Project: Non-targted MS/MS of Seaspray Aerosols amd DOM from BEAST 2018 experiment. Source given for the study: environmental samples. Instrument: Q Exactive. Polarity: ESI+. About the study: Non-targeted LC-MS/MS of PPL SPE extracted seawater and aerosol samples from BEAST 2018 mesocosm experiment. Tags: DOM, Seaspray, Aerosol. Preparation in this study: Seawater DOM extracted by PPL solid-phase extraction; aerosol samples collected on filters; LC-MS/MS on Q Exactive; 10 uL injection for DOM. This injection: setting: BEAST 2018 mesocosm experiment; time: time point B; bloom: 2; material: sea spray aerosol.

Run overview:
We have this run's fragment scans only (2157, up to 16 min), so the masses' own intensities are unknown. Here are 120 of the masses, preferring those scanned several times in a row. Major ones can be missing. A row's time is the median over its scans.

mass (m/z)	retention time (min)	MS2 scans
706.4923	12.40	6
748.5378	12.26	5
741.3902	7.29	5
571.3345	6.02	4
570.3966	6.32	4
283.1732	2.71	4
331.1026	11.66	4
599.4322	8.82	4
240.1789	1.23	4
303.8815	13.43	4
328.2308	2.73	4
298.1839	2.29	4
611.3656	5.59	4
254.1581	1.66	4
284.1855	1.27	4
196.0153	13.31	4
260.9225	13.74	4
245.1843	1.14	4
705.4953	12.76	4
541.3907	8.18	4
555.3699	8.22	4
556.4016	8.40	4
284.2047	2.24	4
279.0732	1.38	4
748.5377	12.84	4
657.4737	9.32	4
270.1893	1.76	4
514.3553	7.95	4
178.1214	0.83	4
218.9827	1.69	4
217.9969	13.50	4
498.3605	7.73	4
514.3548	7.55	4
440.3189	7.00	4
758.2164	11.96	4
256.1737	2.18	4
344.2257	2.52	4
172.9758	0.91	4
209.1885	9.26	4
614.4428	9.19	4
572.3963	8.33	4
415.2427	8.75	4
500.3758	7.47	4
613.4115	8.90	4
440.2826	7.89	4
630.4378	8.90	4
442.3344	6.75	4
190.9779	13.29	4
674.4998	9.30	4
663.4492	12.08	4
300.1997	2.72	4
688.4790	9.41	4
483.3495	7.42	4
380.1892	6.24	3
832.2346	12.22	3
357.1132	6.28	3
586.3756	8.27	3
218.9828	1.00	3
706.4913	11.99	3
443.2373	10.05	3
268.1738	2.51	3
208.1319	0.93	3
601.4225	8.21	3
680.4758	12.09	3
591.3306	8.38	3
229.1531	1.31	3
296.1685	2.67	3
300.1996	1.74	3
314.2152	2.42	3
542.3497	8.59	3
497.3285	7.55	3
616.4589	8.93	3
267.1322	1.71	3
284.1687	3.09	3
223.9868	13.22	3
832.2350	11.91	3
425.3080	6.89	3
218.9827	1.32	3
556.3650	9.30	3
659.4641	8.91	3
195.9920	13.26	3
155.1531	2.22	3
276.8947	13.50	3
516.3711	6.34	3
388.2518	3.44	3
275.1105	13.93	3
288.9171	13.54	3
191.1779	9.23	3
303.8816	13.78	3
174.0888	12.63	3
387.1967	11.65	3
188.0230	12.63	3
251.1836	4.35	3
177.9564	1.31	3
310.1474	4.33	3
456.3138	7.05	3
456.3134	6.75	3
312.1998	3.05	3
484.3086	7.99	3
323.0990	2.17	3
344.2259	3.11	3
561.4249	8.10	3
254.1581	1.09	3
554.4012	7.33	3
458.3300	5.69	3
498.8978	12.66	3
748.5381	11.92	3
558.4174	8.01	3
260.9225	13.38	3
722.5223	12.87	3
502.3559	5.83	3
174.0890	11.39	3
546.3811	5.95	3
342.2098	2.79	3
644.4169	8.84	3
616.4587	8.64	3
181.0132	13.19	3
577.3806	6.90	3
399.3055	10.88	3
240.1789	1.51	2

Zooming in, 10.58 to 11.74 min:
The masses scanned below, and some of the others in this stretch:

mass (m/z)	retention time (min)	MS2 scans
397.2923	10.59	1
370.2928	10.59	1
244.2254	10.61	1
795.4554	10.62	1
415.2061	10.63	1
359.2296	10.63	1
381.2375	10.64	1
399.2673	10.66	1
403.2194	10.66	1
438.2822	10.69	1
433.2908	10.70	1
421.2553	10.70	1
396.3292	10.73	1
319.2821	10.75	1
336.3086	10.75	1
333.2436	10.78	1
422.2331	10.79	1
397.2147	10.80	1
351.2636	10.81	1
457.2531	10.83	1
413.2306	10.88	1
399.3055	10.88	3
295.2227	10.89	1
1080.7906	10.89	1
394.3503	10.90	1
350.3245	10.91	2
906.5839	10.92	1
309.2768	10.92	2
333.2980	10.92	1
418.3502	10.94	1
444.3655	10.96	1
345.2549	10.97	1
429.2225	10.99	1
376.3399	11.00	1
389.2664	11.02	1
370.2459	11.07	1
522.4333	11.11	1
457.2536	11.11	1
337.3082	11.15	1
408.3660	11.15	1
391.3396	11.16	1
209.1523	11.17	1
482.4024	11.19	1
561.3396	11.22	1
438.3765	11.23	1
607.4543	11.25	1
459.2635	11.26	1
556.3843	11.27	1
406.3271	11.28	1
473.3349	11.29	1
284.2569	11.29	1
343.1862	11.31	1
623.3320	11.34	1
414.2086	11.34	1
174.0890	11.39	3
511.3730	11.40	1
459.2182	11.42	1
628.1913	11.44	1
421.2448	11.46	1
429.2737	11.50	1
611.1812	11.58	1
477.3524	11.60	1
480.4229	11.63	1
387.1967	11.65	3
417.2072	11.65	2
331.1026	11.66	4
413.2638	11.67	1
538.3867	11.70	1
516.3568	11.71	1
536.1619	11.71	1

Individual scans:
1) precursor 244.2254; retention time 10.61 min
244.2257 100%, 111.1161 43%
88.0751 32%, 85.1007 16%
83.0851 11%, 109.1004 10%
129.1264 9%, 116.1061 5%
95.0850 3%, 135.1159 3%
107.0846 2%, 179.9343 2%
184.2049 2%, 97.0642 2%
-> The ion is C14H30NO2+. (p = 0.98).
Peak formulas, by exact mass:
- 244.2257 precursor
- 184.2049 C12H26N+ loss of C2H4O2
- 129.1264 C8H17O+
- 116.1061 C6H14NO+
- 111.1161 C8H15+
- 109.1004 C8H13+
- 107.0846 C8H11+
- 97.0642 C6H9O+
- 95.0850 C7H11+
- 88.0751 C4H10NO+
- 85.1007 C6H13+
- 83.0851 C6H11+

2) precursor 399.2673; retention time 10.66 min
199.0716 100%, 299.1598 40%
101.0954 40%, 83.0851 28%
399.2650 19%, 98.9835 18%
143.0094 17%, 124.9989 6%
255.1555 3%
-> By mass alone: 101.0954 C6H13O+, 83.0851 C6H11+.

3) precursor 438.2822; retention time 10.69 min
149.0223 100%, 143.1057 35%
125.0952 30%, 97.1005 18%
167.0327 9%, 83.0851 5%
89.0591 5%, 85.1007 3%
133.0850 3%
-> The ion is C24H40NO6+. (p = 0.95). Class: Benzene and substituted derivatives.
Peak formulas, by exact mass:
- 167.0327 C8H7O4+
- 149.0223 C8H5O3+
- 143.1057 C8H15O2+
- 125.0952 C8H13O+
- 97.1005 C7H13+
- 83.0851 C6H11+

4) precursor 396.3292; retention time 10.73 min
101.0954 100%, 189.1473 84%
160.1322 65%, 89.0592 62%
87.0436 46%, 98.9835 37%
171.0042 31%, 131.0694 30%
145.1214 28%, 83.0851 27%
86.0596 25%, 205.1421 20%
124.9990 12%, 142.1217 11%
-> Best ion formula, uncertain: C20H46NO6+. This spectrum alone may not be enough to confirm it. (p = 0.55).
Peak formulas, by exact mass:
- 205.1421 C10H21O4+
- 189.1473 C10H21O3+
- 160.1322 C8H18NO2+
- 145.1214 C8H17O2+
- 131.0694 C6H11O3+
- 101.0954 C6H13O+
- 89.0592 C4H9O2+
- 87.0436 C4H7O2+
- 83.0851 C6H11+

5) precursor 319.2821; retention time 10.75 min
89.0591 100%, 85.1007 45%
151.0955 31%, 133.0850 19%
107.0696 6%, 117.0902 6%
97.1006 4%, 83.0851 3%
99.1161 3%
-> The ion is C18H39O4+. (p = 1.00).
Peak formulas, by exact mass:
- 151.0955 C6H15O4+
- 117.0902 C6H13O2+
- 107.0696 C4H11O3+
- 85.1007 C6H13+

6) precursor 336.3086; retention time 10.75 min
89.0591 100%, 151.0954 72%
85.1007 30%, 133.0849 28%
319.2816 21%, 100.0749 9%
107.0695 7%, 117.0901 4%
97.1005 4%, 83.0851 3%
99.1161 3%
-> [M+NH4]+ of C18H38O4; probably Triethylene Glycol Monododecyl Ether, CCCCCCCCCCCCOCCOCCOCCO or a near isomer. (p = 0.72). Class: Organooxygen compounds.
Peak formulas, by exact mass:
- 319.2816 C18H39O4+ loss of NH3
- 151.0954 C6H15O4+
- 117.0901 C6H13O2+
- 107.0695 C4H11O3+
- 85.1007 C6H13+

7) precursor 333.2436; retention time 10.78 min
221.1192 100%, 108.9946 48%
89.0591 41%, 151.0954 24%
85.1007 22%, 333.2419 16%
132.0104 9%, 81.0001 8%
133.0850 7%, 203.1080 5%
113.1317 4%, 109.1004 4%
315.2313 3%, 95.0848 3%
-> Formula C18H36O3S ([M+H]+), rings plus double bonds: 1. No structure assigned.
Peak formulas, by exact mass:
- 333.2419 precursor
- 221.1192 C10H21O3S+
- 203.1080 C10H19O2S+
- 113.1317 C8H17+
- 108.9946 C2H5O3S+
- 85.1007 C6H13+
- 81.0001 CH5O2S+

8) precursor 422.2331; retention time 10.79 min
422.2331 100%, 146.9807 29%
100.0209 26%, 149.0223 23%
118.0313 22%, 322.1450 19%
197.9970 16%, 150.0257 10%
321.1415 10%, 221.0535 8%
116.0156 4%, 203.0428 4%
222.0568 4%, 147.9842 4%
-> The ion is C18H39NaO7P+. What was isolated is the M+1 isotope of that ion.

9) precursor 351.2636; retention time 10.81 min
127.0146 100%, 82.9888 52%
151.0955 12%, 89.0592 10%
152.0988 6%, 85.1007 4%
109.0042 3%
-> By mass alone: 151.0955 C6H15O4+, 89.0592 C4H9O2+. Tentative formulas, best first: C18H40O4P+ 0.16.

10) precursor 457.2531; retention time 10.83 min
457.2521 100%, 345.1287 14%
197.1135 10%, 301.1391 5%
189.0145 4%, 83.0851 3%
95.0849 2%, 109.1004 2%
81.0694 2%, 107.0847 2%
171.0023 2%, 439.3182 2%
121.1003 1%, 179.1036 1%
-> C25H38NaO6+; most likely C25H38O6 as [M+Na]+. No structure assigned. (p = 0.94). Class: Benzene and substituted derivatives.
Peak formulas, by exact mass:
- 457.2521 precursor
- 345.1287 C17H22NaO6+
- 301.1391 C16H22NaO4+
- 197.1135 C9H18NaO3+
- 189.0145 C8H6NaO4+
- 179.1036 C9H16NaO2+
- 121.1003 C9H13+
- 109.1004 C8H13+
- 107.0847 C8H11+
- 95.0849 C7H11+
- 83.0851 C6H11+
- 81.0694 C6H9+

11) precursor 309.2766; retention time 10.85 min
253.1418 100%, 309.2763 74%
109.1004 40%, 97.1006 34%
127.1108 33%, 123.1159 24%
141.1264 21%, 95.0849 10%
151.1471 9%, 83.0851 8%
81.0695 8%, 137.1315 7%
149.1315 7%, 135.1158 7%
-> The ion is C20H37O2+. (p = 1.00).
Peak formulas, by exact mass:
- 309.2763 precursor
- 151.1471 C11H19+
- 149.1315 C11H17+
- 141.1264 C9H17O+
- 137.1315 C10H17+
- 135.1158 C10H15+
- 127.1108 C8H15O+
- 123.1159 C9H15+
- 109.1004 C8H13+
- 97.1006 C7H13+
- 95.0849 C7H11+
- 83.0851 C6H11+
- 81.0695 C6H9+

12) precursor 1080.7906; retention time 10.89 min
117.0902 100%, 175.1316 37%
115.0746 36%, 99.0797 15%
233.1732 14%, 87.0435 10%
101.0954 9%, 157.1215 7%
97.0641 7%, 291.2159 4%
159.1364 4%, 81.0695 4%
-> Tentatively CC(O)COC(C)COC(C)COC(C)COC(C)COC(C)COC(C)COC(C)COC(C)COC(C)COC(C)COC(C)COC(C)COC(C)COC(C)COC(C)COC(C)COC(C)CO (C54H110O19, [M+NH4]+). (p = 0.64). Class: Organooxygen compounds.
Candidates for C54H110O19 [M+NH4]+, with the chance of each:
- CC(O)COC(C)COC(C)COC(C)COC(C)COC(C)COC(C)COC(C)COC(C)COC(C)COC(C)COC(C)COC(C)COC(C)COC(C)COC(C)COC(C)COC(C)CO 64%
- not listed 36%
Peak formulas, by exact mass:
- 233.1732 C12H25O4+
- 175.1316 C9H19O3+
- 157.1215 C9H17O2+
- 117.0902 C6H13O2+
- 115.0746 C6H11O2+
- 101.0954 C6H13O+
- 99.0797 C6H11O+
- 97.0641 C6H9O+
- 87.0435 C4H7O2+

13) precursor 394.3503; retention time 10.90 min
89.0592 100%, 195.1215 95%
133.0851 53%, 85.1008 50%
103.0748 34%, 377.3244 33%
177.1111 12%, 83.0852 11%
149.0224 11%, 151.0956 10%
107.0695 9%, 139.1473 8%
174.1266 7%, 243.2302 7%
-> C21H48NO5+; most likely C21H44O5 as [M+NH4]+. No structure assigned. (p = 0.96). Class: Organooxygen compounds.
Candidates for C21H44O5 [M+NH4]+, with the chance of each:
- 2-[2-[2-(2-tridecoxyethoxy)ethoxy]ethoxy]ethanol, CCCCCCCCCCCCCOCCOCCOCCOCCO 39%
- 2-[2-[2-[2-(11-methyldodecoxy)ethoxy]ethoxy]ethoxy]ethanol, CC(C)CCCCCCCCCCOCCOCCOCCOCCO 11%
- CCCCCCCCCC(C)CCOCCOCCOCCOCCO (in silico) 3%
- not listed 47%
Peak formulas, by exact mass:
- 377.3244 C21H45O5+ loss of NH3
- 195.1215 C8H19O5+
- 151.0956 C6H15O4+
- 139.1473 C10H19+
- 107.0695 C4H11O3+
- 103.0748 C5H11O2+
- 85.1008 C6H13+
- 83.0852 C6H11+

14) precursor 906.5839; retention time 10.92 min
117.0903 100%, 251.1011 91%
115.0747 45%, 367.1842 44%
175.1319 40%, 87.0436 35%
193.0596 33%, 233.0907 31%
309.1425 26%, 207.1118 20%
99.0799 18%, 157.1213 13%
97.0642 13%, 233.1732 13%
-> By mass alone: 157.1213 C9H17O2+, 117.0903 C6H13O2+, 115.0747 C6H11O2+, 99.0799 C6H11O+, 97.0642 C6H9O+, 87.0436 C4H7O2+.

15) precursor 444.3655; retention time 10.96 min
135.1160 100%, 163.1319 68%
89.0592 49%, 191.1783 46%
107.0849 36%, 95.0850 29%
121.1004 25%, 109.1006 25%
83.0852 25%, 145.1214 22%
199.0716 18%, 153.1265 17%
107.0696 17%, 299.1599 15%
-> Tentative formulas, best first: C25H50NO5+ 0.90. Assuming C25H50NO5+: assigned ions: 191.1783 C14H23+, 163.1319 C8H19O3+, 153.1265 C10H17O+, 145.1214 C8H17O2+, 135.1160 C10H15+, 121.1004 C9H13+, 109.1006 C8H13+, 107.0849 C8H11+, 107.0696 C4H11O3+, 95.0850 C7H11+, 83.0852 C6H11+.

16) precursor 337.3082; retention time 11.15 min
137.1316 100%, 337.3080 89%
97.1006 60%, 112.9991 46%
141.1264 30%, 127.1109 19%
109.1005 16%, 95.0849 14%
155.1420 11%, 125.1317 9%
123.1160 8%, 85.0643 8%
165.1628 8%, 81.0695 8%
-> The ion is C22H41O2+. (p = 0.93).
Peak formulas, by exact mass:
- 337.3080 precursor
- 165.1628 C12H21+
- 155.1420 C10H19O+
- 141.1264 C9H17O+
- 137.1316 C10H17+
- 127.1109 C8H15O+
- 125.1317 C9H17+
- 123.1160 C9H15+
- 109.1005 C8H13+
- 97.1006 C7H13+
- 95.0849 C7H11+
- 85.0643 C5H9O+
- 81.0695 C6H9+

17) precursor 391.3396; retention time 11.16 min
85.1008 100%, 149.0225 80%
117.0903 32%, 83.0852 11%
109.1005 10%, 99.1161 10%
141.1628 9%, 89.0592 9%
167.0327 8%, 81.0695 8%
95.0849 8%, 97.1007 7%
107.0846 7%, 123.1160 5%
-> C22H47O5+; most likely C22H46O5 as [M+H]+. No structure assigned. (p = 0.93). Class: Organooxygen compounds.
Candidates for C22H46O5 [M+H]+, with the chance of each:
- 2-[2-[2-(2-tetradecoxyethoxy)ethoxy]ethoxy]ethanol, CCCCCCCCCCCCCCOCCOCCOCCOCCO 8%
- CCCCCCCCCCOCC(C)OCC(C)OCC(C)OCC(C)O 4%
- not listed 88%
Peak formulas, by exact mass:
- 141.1628 C10H21+
- 123.1160 C9H15+
- 117.0903 C6H13O2+
- 109.1005 C8H13+
- 107.0846 C8H11+
- 99.1161 C7H15+
- 97.1007 C7H13+
- 95.0849 C7H11+
- 85.1008 C6H13+
- 83.0852 C6H11+
- 81.0695 C6H9+

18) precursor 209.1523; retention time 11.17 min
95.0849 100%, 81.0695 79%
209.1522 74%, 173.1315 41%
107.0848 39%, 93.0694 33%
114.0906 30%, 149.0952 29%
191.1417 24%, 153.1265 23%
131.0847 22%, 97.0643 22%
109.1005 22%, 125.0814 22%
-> The ion is C13H21O2+. (p = 1.00).
Peak formulas, by exact mass:
- 209.1522 precursor
- 191.1417 C13H19O+ loss of H2O
- 173.1315 C13H17+ loss of 2 H2O
- 153.1265 C10H17O+ loss of C3H4O
- 149.0952 C10H13O+ loss of C3H8O
- 131.0847 C10H11+
- 109.1005 C8H13+
- 107.0848 C8H11+
- 97.0643 C6H9O+
- 95.0849 C7H11+
- 93.0694 C7H9+
- 81.0695 C6H9+

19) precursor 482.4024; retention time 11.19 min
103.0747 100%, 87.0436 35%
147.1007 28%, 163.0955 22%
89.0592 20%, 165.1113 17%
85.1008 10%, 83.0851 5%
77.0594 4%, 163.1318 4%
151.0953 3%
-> By mass alone: 165.1113 C7H17O4+, 163.0955 C7H15O4+, 147.1007 C7H15O3+, 103.0747 C5H11O2+, 89.0592 C4H9O2+, 87.0436 C4H7O2+, 85.1008 C6H13+, 83.0851 C6H11+. Commonly read as 89.0592 (polyethylene glycol unit), though other structures fit.

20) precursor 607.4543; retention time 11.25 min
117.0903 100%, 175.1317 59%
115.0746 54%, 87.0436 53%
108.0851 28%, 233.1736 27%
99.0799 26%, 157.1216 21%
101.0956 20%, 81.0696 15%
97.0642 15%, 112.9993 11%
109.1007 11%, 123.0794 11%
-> By mass alone: 157.1216 C9H17O2+, 123.0794 C8H11O+, 117.0903 C6H13O2+, 115.0746 C6H11O2+, 109.1007 C8H13+, 101.0956 C6H13O+, 99.0799 C6H11O+, 97.0642 C6H9O+, 87.0436 C4H7O2+, 81.0696 C6H9+.

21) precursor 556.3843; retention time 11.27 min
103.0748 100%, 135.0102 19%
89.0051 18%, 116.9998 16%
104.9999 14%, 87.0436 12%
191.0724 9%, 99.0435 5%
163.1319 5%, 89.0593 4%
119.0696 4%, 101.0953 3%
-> By mass alone: 103.0748 C5H11O2+, 99.0435 C5H7O2+, 87.0436 C4H7O2+. Tentative formulas, best first: C27H58NO8S+ 0.10.

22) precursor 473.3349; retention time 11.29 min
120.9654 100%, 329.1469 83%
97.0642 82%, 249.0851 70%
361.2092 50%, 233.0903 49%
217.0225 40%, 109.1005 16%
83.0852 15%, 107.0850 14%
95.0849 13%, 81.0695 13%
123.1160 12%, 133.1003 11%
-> By mass alone: 133.1003 C10H13+, 123.1160 C9H15+, 109.1005 C8H13+, 107.0850 C8H11+, 97.0642 C6H9O+, 95.0849 C7H11+, 83.0852 C6H11+, 81.0695 C6H9+.

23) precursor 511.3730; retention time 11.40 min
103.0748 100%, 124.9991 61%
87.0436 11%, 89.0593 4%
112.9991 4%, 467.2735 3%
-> By mass alone: 103.0748 C5H11O2+, 87.0436 C4H7O2+. Tentative formulas, best first: C26H56O7P+ 0.24; C31H52NaO4+ 0.19.

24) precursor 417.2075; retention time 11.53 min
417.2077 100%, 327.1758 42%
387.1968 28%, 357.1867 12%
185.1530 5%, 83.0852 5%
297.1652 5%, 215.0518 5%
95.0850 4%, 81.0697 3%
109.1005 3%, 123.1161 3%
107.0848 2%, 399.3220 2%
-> Neutral losses: CH2O to 387.1968, C2H4O2 to 357.1867. By mass alone: 123.1161 C9H15+, 109.1005 C8H13+, 107.0848 C8H11+, 95.0850 C7H11+, 83.0852 C6H11+, 81.0697 C6H9+. Tentative formulas, best first: C24H33O4S+ 0.21.

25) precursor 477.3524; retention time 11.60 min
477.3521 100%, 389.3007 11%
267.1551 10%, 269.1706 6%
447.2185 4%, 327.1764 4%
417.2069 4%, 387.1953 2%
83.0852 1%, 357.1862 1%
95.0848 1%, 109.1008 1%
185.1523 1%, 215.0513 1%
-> By mass alone: 109.1008 C8H13+, 95.0848 C7H11+, 83.0852 C6H11+.

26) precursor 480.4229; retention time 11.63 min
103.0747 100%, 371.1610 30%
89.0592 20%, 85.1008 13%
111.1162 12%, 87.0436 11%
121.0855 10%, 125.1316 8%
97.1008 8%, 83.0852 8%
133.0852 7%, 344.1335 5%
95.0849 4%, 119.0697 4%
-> Best ion formula, uncertain: C26H58NO6+. (p = 0.67).
Peak formulas, by exact mass:
- 125.1316 C9H17+
- 121.0855 C5H13O3+
- 111.1162 C8H15+
- 103.0747 C5H11O2+
- 97.1008 C7H13+
- 95.0849 C7H11+
- 87.0436 C4H7O2+
- 85.1008 C6H13+
- 83.0852 C6H11+

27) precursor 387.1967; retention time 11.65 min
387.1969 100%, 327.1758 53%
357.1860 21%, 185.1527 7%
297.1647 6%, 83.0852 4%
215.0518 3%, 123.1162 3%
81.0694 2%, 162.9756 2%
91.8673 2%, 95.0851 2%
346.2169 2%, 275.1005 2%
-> Best ion formula, uncertain: C17H32NaO8+. (p = 0.70).
Peak formulas, by exact mass:
- 387.1969 precursor
- 357.1860 C16H30NaO7+ loss of CH2O
- 327.1758 C15H28NaO6+ loss of C2H4O2
- 297.1647 C14H26NaO5+ loss of C3H6O3
- 215.0518 C7H12NaO6+
- 185.1527 C11H21O2+
- 123.1162 C9H15+
- 83.0852 C6H11+
- 81.0694 C6H9+

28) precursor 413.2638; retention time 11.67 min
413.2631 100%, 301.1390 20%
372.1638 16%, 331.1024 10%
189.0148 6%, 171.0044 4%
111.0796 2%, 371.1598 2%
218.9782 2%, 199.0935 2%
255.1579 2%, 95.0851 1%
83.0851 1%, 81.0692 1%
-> Tentatively Dioctyl Phthalate, CCCCCCCCOC(=O)c1ccccc1C(=O)OCCCCCCCC or a related isomer (C24H38O4, [M+Na]+). (p = 0.57). Class: Benzene and substituted derivatives.
Peak formulas, by exact mass:
- 413.2631 precursor
- 301.1390 C16H22NaO4+
- 255.1579 C14H23O4+
- 199.0935 C8H16NaO4+
- 189.0148 C8H6NaO4+
- 111.0796 C7H11O+
- 95.0851 C7H11+
- 83.0851 C6H11+
- 81.0692 C6H9+

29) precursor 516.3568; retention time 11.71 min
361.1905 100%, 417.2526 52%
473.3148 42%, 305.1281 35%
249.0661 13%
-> Tentative formulas, best first: C31H51NO3P+ 0.30; C32H51ClNO2+ 0.14.

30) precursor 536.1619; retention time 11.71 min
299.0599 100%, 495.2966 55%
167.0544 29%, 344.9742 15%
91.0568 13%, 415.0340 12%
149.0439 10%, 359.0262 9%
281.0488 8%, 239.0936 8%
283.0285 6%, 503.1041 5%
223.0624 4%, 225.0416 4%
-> Likely siloxane background ion. (p = 0.95)

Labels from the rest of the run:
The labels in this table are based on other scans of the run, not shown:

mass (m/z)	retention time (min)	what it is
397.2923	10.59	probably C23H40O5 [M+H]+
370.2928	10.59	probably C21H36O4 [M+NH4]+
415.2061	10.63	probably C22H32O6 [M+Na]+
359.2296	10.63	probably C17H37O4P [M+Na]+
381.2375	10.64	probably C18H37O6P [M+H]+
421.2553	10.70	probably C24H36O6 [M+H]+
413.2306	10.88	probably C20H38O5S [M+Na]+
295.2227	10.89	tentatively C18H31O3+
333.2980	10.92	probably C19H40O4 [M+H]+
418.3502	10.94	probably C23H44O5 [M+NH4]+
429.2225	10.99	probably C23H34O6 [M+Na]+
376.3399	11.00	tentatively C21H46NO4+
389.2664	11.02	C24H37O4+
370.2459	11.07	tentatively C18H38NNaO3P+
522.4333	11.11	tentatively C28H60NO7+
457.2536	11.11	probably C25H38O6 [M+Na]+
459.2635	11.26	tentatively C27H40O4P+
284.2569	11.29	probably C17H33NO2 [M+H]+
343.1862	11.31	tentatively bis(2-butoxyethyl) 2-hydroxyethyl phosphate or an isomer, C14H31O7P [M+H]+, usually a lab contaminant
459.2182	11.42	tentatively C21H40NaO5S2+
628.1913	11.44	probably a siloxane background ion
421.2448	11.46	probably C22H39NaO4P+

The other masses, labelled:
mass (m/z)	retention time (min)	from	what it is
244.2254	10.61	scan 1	C14H30NO2+
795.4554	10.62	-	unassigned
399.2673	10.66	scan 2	unassigned
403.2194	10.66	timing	probably [M+Na]+ of the molecule that gives 381.2375 (C18H37O6P)
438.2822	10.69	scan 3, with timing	probably [M+NH4]+ of the molecule that gives 421.2553 (C24H36O6)
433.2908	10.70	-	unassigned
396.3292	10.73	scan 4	tentatively C20H46NO6+
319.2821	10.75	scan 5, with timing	probably [M+H]+ of the molecule that gives 336.3086 (likely Triethylene Glycol Monododecyl Ether or an isomer), usually a lab contaminant
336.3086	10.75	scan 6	likely Triethylene Glycol Monododecyl Ether or an isomer, C18H38O4 [M+NH4]+, usually a lab contaminant
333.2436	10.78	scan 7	probably C18H36O3S [M+H]+
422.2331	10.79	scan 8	perhaps an isotope peak of C18H39NaO7P+
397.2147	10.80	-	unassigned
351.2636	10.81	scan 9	unassigned
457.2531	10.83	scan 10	probably C25H38O6 [M+Na]+
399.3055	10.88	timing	probably [M+Na]+ of the molecule that gives 394.3503 (C21H44O5)
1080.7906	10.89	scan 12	tentatively CC(O)COC(C)COC(C)COC(C)COC(C)COC(C)COC(C)COC(C)COC(C)COC(C)COC(C)COC(C)COC(C)COC(C)COC(C)COC(C)COC(C)COC(C)CO, C54H110O19 [M+NH4]+, usually a lab contaminant
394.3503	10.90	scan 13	probably C21H44O5 [M+NH4]+
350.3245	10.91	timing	probably [M+NH4]+ of the molecule that gives 333.2980 (C19H40O4)
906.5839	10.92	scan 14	unassigned
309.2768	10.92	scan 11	C20H37O2+
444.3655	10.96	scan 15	unassigned
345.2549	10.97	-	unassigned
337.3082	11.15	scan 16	C22H41O2+
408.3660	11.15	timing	probably [M+NH4]+ of the molecule that gives 391.3396 (C22H46O5)
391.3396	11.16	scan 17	probably C22H46O5 [M+H]+
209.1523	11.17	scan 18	C13H21O2+
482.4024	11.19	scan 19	unassigned
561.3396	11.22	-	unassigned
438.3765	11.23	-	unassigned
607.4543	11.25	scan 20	unassigned
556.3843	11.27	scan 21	unassigned
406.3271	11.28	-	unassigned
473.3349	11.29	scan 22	unassigned
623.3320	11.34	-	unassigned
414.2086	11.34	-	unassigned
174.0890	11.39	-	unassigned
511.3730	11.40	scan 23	unassigned
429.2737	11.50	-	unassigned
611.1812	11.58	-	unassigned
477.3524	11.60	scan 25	unassigned
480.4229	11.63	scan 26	tentatively C26H58NO6+
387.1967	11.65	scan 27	tentatively C17H32NaO8+
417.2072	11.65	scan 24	unassigned
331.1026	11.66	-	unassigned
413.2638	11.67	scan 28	tentatively Dioctyl Phthalate or an isomer, C24H38O4 [M+Na]+, usually a lab contaminant
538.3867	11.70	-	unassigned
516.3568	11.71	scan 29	unassigned
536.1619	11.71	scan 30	probably a siloxane background ion

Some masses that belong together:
- At 10.64 min, 2 masses probably come from one molecule, C18H37O6P: 381.2375 [M+H]+ and 403.2194 [M+Na]+.
- At 10.70 min, 2 masses probably come from one molecule, C24H36O6: 421.2553 [M+H]+ and 438.2822 [M+NH4]+.
- At 10.75 min, 2 masses probably come from one molecule, likely Triethylene Glycol Monododecyl Ether or an isomer (C18H38O4), usually a lab contaminant: 336.3086 [M+NH4]+ and 319.2821 [M+H]+.
- At 10.90 min, 2 masses probably come from one molecule, C21H44O5: 394.3503 [M+NH4]+ and 399.3055 [M+Na]+.
- At 10.92 min, 2 masses probably come from one molecule, C19H40O4: 333.2980 [M+H]+ and 350.3245 [M+NH4]+.
- At 11.16 min, 2 masses probably come from one molecule, C22H46O5: 391.3396 [M+H]+ and 408.3660 [M+NH4]+.